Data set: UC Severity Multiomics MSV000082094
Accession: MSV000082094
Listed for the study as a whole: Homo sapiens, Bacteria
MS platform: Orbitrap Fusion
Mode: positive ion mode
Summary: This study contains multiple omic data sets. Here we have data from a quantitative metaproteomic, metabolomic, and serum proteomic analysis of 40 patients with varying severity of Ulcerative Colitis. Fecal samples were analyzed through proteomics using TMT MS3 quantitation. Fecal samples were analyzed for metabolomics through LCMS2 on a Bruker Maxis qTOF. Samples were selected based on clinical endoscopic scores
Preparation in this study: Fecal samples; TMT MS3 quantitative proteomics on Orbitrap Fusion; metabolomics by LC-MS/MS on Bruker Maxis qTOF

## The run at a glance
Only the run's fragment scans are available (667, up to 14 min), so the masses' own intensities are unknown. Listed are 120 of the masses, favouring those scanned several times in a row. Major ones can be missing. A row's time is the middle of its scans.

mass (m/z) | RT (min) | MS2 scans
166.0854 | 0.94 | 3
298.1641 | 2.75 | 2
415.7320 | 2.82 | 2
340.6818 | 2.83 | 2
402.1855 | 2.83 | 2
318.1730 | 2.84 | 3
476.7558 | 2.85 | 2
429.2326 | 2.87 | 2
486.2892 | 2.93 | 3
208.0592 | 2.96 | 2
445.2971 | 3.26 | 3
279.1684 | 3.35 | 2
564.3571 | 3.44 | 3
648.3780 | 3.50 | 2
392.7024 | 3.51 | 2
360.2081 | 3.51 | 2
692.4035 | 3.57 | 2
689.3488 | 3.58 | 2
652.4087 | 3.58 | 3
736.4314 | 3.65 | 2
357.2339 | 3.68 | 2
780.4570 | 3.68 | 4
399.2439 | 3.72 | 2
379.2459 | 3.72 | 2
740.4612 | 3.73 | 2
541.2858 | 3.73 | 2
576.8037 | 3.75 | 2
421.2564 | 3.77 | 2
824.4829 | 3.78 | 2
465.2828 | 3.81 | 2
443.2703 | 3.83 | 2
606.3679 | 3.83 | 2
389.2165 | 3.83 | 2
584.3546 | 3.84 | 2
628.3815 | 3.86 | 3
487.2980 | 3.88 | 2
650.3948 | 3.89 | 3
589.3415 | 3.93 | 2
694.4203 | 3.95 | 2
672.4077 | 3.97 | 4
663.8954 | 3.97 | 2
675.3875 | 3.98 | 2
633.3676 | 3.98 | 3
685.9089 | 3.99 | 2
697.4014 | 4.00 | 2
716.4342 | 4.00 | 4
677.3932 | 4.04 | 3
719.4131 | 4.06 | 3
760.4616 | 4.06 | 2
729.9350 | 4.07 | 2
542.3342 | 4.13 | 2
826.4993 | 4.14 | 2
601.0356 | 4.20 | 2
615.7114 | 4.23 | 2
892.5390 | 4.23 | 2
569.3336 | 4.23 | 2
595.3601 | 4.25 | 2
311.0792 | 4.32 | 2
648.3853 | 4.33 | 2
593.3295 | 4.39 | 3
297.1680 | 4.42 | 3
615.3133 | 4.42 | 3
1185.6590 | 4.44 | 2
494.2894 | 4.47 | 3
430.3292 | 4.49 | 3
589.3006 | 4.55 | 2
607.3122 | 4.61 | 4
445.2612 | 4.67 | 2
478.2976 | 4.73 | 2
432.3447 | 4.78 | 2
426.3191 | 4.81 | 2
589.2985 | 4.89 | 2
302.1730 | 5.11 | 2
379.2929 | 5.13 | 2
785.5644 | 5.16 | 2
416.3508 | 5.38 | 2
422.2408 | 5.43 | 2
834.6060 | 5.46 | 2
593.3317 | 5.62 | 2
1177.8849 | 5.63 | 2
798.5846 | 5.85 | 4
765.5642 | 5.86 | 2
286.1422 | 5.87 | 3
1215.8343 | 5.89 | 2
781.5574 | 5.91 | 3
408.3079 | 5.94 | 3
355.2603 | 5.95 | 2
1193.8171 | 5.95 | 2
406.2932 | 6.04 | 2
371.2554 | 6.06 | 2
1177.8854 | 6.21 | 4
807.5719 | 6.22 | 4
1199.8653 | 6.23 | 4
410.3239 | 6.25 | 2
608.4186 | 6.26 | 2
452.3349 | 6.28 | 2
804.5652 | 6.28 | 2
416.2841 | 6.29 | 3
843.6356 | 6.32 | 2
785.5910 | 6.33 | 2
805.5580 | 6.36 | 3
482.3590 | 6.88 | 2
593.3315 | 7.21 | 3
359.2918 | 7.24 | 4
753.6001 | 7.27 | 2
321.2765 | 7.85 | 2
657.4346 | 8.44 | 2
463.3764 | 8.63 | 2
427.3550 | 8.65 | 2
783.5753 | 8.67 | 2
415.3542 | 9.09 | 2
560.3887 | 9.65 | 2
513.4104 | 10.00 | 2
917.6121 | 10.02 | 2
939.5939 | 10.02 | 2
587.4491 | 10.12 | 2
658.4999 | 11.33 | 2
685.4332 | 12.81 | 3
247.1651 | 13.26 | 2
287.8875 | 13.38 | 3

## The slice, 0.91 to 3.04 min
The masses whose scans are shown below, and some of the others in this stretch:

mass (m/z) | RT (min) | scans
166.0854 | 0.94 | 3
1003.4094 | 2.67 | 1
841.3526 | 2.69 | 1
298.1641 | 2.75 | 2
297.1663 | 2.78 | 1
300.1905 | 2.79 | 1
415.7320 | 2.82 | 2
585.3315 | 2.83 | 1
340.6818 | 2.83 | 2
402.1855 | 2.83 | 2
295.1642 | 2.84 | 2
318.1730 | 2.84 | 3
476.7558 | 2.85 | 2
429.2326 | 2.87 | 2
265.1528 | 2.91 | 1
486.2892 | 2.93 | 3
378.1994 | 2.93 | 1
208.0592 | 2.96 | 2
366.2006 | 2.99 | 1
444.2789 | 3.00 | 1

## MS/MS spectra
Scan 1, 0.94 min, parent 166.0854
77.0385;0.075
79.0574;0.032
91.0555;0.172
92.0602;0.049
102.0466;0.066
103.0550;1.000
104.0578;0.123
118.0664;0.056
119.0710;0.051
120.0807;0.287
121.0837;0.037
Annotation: Tentatively Phenylalanine, NC(Cc1ccccc1)C(=O)O (C9H11NO2, [M+H]+). (p = 0.68).
Ranked candidates for C9H11NO2 [M+H]+:
- Phenylalanine, NC(Cc1ccccc1)C(=O)O: 68%
- something else: 32%
Assigned peaks:
- 77.0385 = C6H5+ (C3H7NO2 lost)
- 103.0550 = C8H7+ (CH5NO2 lost)
- 120.0807 = C8H10N+ (CH2O2 lost)

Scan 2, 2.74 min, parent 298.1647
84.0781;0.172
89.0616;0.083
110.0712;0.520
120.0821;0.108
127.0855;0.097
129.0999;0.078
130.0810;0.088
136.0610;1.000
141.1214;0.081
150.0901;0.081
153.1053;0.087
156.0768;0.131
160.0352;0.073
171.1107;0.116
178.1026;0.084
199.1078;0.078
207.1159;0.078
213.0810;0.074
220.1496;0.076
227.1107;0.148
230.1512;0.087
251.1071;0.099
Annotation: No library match. No formula scored well.

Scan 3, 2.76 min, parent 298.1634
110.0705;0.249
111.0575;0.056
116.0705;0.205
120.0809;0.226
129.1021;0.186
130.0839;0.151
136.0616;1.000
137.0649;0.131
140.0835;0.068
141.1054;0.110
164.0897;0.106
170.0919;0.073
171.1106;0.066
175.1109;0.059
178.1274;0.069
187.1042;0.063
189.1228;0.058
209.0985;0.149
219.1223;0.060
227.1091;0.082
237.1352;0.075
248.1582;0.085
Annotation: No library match. No formula scored well. Low-mass fragments fit 120.0809 C8H10N+, 116.0705 C5H10NO2+, 110.0705 C5H8N3+. Often a marker: 120.0809 (phenylalanine immonium), 110.0705 (histidine immonium); isomers are possible.

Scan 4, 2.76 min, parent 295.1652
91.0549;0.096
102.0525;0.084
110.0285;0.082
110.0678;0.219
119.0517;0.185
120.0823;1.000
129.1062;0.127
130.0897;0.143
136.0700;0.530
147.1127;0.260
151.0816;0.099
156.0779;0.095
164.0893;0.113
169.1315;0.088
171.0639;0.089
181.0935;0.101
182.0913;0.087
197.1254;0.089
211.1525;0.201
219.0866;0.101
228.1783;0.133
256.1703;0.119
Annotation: The ion is C15H23N2O4+. This scan alone may not settle the call. Some main peaks are unassigned, so the spectrum may be mixed.

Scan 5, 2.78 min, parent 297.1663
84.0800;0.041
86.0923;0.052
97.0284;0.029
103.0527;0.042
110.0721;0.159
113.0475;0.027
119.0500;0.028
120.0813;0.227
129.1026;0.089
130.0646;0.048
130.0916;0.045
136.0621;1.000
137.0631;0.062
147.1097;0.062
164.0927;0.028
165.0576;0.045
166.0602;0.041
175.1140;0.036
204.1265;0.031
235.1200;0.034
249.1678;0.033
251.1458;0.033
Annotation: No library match. No formula scored well. Low-mass fragments fit 129.1026 C6H13N2O+.

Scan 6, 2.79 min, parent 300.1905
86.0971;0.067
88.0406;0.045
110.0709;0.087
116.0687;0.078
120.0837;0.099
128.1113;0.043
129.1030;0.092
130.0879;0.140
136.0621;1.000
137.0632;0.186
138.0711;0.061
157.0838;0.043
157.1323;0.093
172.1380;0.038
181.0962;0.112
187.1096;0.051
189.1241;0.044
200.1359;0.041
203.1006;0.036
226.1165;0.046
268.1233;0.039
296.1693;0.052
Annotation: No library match. Ranked ion formulas (unconfirmed): C14H26N3O4+, score 0.12. Low-mass fragments fit 129.1030 C6H13N2O+, 86.0971 C5H12N+.

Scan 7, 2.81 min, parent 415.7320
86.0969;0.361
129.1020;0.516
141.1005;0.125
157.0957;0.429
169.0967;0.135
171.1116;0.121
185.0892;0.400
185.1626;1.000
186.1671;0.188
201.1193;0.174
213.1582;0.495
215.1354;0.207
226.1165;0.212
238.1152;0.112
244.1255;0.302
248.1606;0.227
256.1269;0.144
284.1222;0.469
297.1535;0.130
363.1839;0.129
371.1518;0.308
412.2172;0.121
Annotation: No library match. No formula scored well. Low-mass fragments fit 86.0969 C5H12N+. Often a marker: 86.0969 (leucine or isoleucine immonium); isomers are possible.

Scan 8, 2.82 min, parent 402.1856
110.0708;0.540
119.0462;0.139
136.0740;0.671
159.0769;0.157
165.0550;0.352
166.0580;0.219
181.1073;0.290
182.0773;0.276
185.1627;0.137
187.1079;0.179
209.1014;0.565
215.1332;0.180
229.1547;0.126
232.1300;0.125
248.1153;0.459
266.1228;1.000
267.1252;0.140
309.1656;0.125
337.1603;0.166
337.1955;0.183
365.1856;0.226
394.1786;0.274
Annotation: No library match. No formula scored well.

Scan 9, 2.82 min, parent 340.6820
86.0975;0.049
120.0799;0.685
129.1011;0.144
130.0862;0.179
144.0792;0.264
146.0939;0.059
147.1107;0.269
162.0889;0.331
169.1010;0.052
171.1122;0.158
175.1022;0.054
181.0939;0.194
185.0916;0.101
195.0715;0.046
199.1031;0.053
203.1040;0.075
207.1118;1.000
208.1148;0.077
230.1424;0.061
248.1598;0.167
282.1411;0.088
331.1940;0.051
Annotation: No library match. No formula scored well. Low-mass fragments fit 120.0799 C8H10N+. Often a marker: 120.0799 (phenylalanine immonium); isomers are possible.

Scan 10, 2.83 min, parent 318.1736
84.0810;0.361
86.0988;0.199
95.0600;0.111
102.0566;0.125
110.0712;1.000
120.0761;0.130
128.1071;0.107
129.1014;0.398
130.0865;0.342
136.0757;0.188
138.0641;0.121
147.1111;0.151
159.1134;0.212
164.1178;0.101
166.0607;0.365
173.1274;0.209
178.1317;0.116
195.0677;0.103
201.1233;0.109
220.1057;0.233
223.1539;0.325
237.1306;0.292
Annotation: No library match. No formula scored well. Low-mass fragments fit 130.0865 C6H12NO2+, 128.1071 C7H14NO+, 95.0600 C5H7N2+, 84.0810 C5H10N+. Often a marker: 84.0810 (lysine or pipecolate immonium); isomers are possible.

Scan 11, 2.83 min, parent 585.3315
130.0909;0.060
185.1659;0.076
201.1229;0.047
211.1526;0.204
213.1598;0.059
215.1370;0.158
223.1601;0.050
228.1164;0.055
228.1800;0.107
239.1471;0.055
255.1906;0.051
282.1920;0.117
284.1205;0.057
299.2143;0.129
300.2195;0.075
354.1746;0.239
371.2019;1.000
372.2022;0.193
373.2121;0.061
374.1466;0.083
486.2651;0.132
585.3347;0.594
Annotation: Likely formula C25H44N8O8 ([M+H]+, ion C25H45N8O8+). (p = 0.94). Class: Polypeptides.
Ranked candidates for C25H44N8O8 [M+H]+:
- CC(C)C(NC(=O)C1CCCN1C(=O)C(CC(=O)O)NC(=O)C(NC(=O)C(N)CCCNC(=N)N)C(C)C)C(=O)O (in silico): 17%
- something else: 83%
Assigned peaks:
- 201.1229 = C9H17N2O3+
- 211.1526 = C8H17N7+•
- 255.1906 = C11H23N6O+
- 284.1205 = C7H18N5O7+
- 299.2143 = C8H27N8O4+
- 371.2019 = C15H27N6O5+
- 372.2022 = C18H30NO7+
- 486.2651 = C20H36N7O7+ (C5H9NO lost)
- 585.3347 = C25H45N8O8+ (precursor)

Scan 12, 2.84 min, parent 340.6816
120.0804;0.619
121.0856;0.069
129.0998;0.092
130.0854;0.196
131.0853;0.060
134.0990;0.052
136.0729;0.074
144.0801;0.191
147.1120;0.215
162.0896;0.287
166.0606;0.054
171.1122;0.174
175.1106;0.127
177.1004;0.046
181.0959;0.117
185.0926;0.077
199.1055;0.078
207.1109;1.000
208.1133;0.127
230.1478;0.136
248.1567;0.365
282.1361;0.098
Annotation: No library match. No formula scored well. Low-mass fragments fit 131.0853 C10H11+, 120.0804 C8H10N+. Often a marker: 120.0804 (phenylalanine immonium); isomers are possible.

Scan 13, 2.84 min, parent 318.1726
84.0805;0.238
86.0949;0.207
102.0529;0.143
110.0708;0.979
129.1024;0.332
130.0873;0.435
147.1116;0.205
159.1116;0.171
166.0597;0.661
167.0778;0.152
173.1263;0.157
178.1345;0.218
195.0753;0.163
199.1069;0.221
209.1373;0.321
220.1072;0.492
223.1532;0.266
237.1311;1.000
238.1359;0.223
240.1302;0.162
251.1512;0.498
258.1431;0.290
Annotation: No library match. No formula scored well. Low-mass fragments fit 147.1116 C6H15N2O2+, 84.0805 C5H10N+. Often a marker: 84.0805 (lysine or pipecolate immonium); isomers are possible.

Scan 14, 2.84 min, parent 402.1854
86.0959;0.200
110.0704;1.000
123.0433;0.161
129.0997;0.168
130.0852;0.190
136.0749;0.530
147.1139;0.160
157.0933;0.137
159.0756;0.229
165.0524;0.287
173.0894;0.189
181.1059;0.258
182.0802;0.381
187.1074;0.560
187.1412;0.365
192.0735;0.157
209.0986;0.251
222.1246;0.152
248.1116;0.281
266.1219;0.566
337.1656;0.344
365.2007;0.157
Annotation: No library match. No formula scored well. Mass differences fit C6H12O6 to 222.1246. Low-mass fragments fit 159.0756 C6H11N2O3+, 110.0704 C5H8N3+, 86.0959 C5H12N+. Often a marker: 110.0704 (histidine immonium), 86.0959 (leucine or isoleucine immonium); isomers are possible.

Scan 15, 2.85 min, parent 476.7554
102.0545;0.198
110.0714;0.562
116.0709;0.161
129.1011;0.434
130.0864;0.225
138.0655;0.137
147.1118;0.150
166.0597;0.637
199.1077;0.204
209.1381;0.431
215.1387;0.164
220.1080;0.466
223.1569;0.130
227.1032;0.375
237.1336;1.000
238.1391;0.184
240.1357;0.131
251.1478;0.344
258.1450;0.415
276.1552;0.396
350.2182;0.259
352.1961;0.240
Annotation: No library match. No formula scored well. Low-mass fragments fit 147.1118 C6H15N2O2+, 138.0655 C6H8N3O+, 130.0864 C6H12NO2+, 116.0709 C5H10NO2+, 102.0545 C4H8NO2+.

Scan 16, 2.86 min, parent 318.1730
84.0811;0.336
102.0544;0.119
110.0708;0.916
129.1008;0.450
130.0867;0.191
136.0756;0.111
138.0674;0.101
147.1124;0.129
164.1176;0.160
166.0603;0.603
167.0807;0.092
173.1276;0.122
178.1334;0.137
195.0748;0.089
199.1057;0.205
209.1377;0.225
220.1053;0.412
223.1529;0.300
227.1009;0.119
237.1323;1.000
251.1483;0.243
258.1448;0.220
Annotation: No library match. No formula scored well. Low-mass fragments fit 147.1124 C6H15N2O2+, 130.0867 C6H12NO2+, 102.0544 C4H8NO2+, 84.0811 C5H10N+. Often a marker: 84.0811 (lysine or pipecolate immonium); isomers are possible.

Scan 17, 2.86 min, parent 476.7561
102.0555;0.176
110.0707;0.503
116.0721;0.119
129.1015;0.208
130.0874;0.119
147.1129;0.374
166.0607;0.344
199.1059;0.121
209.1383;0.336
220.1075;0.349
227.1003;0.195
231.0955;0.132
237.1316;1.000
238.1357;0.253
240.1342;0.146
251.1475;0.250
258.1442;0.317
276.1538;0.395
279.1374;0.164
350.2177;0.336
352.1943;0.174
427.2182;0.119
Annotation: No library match. No formula scored well. Low-mass fragments fit 110.0707 C5H8N3+, 102.0555 C4H8NO2+. Often a marker: 110.0707 (histidine immonium); isomers are possible.

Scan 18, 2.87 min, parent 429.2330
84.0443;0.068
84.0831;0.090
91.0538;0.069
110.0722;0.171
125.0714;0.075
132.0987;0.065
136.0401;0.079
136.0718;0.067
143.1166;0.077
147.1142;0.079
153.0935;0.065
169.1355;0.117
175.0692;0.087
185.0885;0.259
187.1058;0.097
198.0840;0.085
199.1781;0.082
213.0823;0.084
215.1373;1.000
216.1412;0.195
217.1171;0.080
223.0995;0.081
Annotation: Likely formula C19H32N4O7 ([M+H]+, ion C19H33N4O7+). (p = 0.90). Class: Polypeptides. This scan alone may not settle the call.
Ranked candidates for C19H32N4O7 [M+H]+:
- CC(C)C(N)C(=O)NC(CC(=O)O)C(=O)N1CCCC1C(=O)NC(C(=O)O)C(C)C (in silico): 11%
- something else: 89%
Assigned peaks:
- 84.0443 = C4H6NO+
- 91.0538 = C7H7+
- 125.0714 = C6H9N2O+
- 136.0718 = C3H10N3O3+
- 143.1166 = C7H15N2O+
- 213.0823 = C4H13N4O6+
- 215.1373 = C10H19N2O3+
- 217.1171 = C9H17N2O4+

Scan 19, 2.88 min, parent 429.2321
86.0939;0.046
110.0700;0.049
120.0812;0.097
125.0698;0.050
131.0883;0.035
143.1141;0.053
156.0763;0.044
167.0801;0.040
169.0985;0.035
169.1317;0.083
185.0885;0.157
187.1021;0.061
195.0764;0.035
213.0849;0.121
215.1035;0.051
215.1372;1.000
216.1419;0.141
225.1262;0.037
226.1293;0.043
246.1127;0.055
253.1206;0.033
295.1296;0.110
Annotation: Likely formula C19H32N4O7 ([M+H]+, ion C19H33N4O7+). (p = 0.92). Class: Polypeptides.
Ranked candidates for C19H32N4O7 [M+H]+:
- CC(C)C(N)C(=O)NC(CC(=O)O)C(=O)N1CCCC1C(=O)NC(C(=O)O)C(C)C (in silico): 14%
- CC(C)C(NC(=O)C1CCCN1C(=O)C(NC(=O)C(N)CC(=O)O)C(C)C)C(=O)O (in silico): 3%
- something else: 83%
Assigned peaks:
- 110.0700 = C5H8N3+
- 120.0812 = C8H10N+
- 125.0698 = C6H9N2O+
- 156.0763 = C6H10N3O2+
- 167.0801 = C8H11N2O2+
- 215.1035 = C9H15N2O4+
- 215.1372 = C10H19N2O3+
- 226.1293 = C8H20NO6+
- 295.1296 = C14H19N2O5+

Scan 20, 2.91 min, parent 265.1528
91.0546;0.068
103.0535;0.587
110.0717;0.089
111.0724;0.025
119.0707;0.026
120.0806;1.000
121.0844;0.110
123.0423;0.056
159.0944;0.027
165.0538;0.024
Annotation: [M+H]+ of C14H20N2O3; a weak lead is Phenylalanylvaline, CC(C)C(NC(=O)C(N)Cc1ccccc1)C(=O)O or something close to it. (p = 0.64). Class: Carboxylic acids and derivatives.
Assigned peaks:
- 91.0546 = C7H7+
- 103.0535 = C8H7+
- 120.0806 = C8H10N+

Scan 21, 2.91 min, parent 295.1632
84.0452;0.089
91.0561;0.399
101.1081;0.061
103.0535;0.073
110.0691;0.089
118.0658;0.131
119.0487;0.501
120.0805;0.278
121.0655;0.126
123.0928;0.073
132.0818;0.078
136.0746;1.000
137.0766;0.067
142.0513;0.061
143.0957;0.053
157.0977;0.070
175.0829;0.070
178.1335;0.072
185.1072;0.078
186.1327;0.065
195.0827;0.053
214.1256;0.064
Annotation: Likely H-Tyr-Ile-OH, CCC(C)C(NC(=O)C(N)Cc1ccc(O)cc1)C(=O)O or a close isomer (C15H22N2O4, [M+H]+). (p = 0.74). Class: Carboxylic acids and derivatives.
Ranked candidates for C15H22N2O4 [M+H]+:
- H-Tyr-Ile-OH, CCC(C)C(NC(=O)C(N)Cc1ccc(O)cc1)C(=O)O: 10%
- H-Tyr-Leu-OH, CC(C)CC(NC(=O)C(N)Cc1ccc(O)cc1)C(=O)O: 5%
- H-Leu-Tyr-OH, CC(C)CC(N)C(=O)NC(Cc1ccc(O)cc1)C(=O)O: 4%
- something else: 81%
Assigned peaks:
- 84.0452 = C4H6NO+
- 101.1081 = C5H13N2+
- 103.0535 = C8H7+
- 118.0658 = C8H8N+
- 119.0487 = C8H7O+
- 120.0805 = C8H10N+
- 121.0655 = C8H9O+
- 136.0746 = C8H10NO+
- 157.0977 = C7H13N2O2+
- 185.1072 = C12H13N2+

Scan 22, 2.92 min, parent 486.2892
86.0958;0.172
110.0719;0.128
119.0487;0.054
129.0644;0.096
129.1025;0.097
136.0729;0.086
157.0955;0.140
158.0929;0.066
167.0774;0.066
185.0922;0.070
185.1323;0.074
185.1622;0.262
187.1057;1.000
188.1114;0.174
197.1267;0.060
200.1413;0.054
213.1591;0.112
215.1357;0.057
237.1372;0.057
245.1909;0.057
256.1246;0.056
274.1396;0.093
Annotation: Likely formula C22H39N5O7 ([M+H]+, ion C22H40N5O7+). (p = 0.92). Class: Polypeptides. This scan alone may not settle the call.
Assigned peaks:
- 86.0958 = C5H12N+
- 110.0719 = C5H8N3+
- 119.0487 = C8H7O+
- 129.1025 = C6H13N2O+
- 158.0929 = C6H12N3O2+
- 185.0922 = C8H13N2O3+
- 185.1323 = C14H17+
- 213.1591 = C11H21N2O2+
- 237.1372 = C16H17N2+
- 245.1909 = C17H25O+
- 256.1246 = C6H18N5O6+
- 274.1396 = C11H20N3O5+

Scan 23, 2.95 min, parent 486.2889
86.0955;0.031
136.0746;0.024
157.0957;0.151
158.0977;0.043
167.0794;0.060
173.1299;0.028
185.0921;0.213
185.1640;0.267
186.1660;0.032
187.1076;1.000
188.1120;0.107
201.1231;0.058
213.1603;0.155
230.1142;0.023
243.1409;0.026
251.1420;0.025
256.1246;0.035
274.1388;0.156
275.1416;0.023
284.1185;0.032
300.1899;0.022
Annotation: Likely formula C22H39N5O7 ([M+H]+, ion C22H40N5O7+). (p = 0.98). Class: Polypeptides.
Assigned peaks:
- 185.0921 = C8H13N2O3+
- 185.1640 = C10H21N2O+
- 187.1076 = C8H15N2O3+
- 201.1231 = C9H17N2O3+
- 213.1603 = C11H21N2O2+
- 274.1388 = C11H20N3O5+

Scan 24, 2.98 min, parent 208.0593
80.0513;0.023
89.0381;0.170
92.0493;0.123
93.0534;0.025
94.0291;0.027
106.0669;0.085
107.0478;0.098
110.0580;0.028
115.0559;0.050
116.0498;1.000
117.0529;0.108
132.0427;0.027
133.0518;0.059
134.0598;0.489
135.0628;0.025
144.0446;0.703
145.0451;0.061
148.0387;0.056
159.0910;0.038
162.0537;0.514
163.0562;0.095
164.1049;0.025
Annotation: Likely formula C10H9NO4 ([M+H]+, ion C10H10NO4+). (p = 0.96). Class: Indoles and derivatives.
Ranked candidates for C10H9NO4 [M+H]+:
- 2-(7-hydroxy-2-oxo-1,3-dihydroindol-3-yl)acetic acid, O=C(O)CC1C(=O)Nc2c(O)cccc21: 14%
- 2-(6-hydroxy-2-oxo-1,3-dihydroindol-3-yl)acetic acid, O=C(O)CC1C(=O)Nc2cc(O)ccc21: 5%
- 2-(5-hydroxy-2-oxo-1,3-dihydroindol-3-yl)acetic acid, O=C(O)CC1C(=O)Nc2ccc(O)cc21 (in silico): 3%
- something else: 78%
Assigned peaks:
- 89.0381 = C7H5+
- 92.0493 = C6H6N+
- 107.0478 = C7H7O+
- 116.0498 = C8H6N+ (C2H4O4 lost)
- 134.0598 = C8H8NO+ (C2H2O3 lost)
- 144.0446 = C9H6NO+ (CH2O2 + H2O lost)
- 148.0387 = C8H6NO2+ (C2H4O2 lost)
- 162.0537 = C9H8NO2+ (CH2O2 lost)

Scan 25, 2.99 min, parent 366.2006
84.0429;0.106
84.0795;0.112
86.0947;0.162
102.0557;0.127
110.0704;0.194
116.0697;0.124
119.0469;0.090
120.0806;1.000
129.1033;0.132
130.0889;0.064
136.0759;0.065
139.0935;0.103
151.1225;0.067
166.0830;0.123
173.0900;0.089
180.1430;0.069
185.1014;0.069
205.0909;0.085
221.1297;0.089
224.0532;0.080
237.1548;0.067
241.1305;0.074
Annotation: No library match. No formula scored well. Low-mass fragments fit 151.1225 C9H15N2+, 136.0759 C8H10NO+, 120.0806 C8H10N+, 116.0697 C5H10NO2+, 110.0704 C5H8N3+, 102.0557 C4H8NO2+. Often a marker: 120.0806 (phenylalanine immonium), 110.0704 (histidine immonium); isomers are possible.

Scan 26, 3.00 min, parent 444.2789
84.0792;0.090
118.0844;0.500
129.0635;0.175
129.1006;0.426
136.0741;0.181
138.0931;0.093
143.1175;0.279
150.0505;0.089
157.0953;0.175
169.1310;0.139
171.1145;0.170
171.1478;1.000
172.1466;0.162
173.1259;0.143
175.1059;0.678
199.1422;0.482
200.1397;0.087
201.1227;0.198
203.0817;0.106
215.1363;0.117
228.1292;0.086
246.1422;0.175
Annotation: Likely formula C20H37N5O6 ([M+H]+, ion C20H38N5O6+). (p = 0.87).
Ranked candidates for C20H37N5O6 [M+H]+:
- CC(NC(=O)C(NC(=O)C(N)C(C)C)C(C)C)C(=O)NCC(=O)NC(C(=O)O)C(C)C (in silico): 19%
- something else: 81%
Assigned peaks:
- 136.0741 = C6H8N4+•
- 143.1175 = C7H15N2O+
- 150.0505 = C3H8N3O4+
- 200.1397 = C9H18N3O2+
- 201.1227 = C9H17N2O3+
- 203.0817 = C11H11N2O2+
- 228.1292 = C5H18N5O5+

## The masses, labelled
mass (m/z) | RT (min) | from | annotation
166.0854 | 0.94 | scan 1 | tentatively Phenylalanine, C9H11NO2 [M+H]+
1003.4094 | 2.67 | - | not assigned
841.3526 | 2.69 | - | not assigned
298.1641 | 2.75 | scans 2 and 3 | not assigned
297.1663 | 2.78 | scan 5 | not assigned
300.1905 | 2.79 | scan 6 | not assigned
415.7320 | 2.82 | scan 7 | not assigned
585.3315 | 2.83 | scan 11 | probably C25H44N8O8 [M+H]+
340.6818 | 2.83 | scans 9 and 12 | not assigned
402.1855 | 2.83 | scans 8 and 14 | not assigned
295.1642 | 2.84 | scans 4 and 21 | likely H-Tyr-Ile-OH or an isomer, C15H22N2O4 [M+H]+
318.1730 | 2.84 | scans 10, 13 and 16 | not assigned
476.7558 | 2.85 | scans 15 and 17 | not assigned
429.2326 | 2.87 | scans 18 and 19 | probably C19H32N4O7 [M+H]+
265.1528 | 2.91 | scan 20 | tentatively Phenylalanylvaline or an isomer, C14H20N2O3 [M+H]+
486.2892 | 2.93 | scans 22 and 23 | probably C22H39N5O7 [M+H]+
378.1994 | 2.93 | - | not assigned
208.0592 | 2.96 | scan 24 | probably C10H9NO4 [M+H]+
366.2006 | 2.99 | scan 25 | not assigned
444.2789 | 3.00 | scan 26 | probably C20H37N5O6 [M+H]+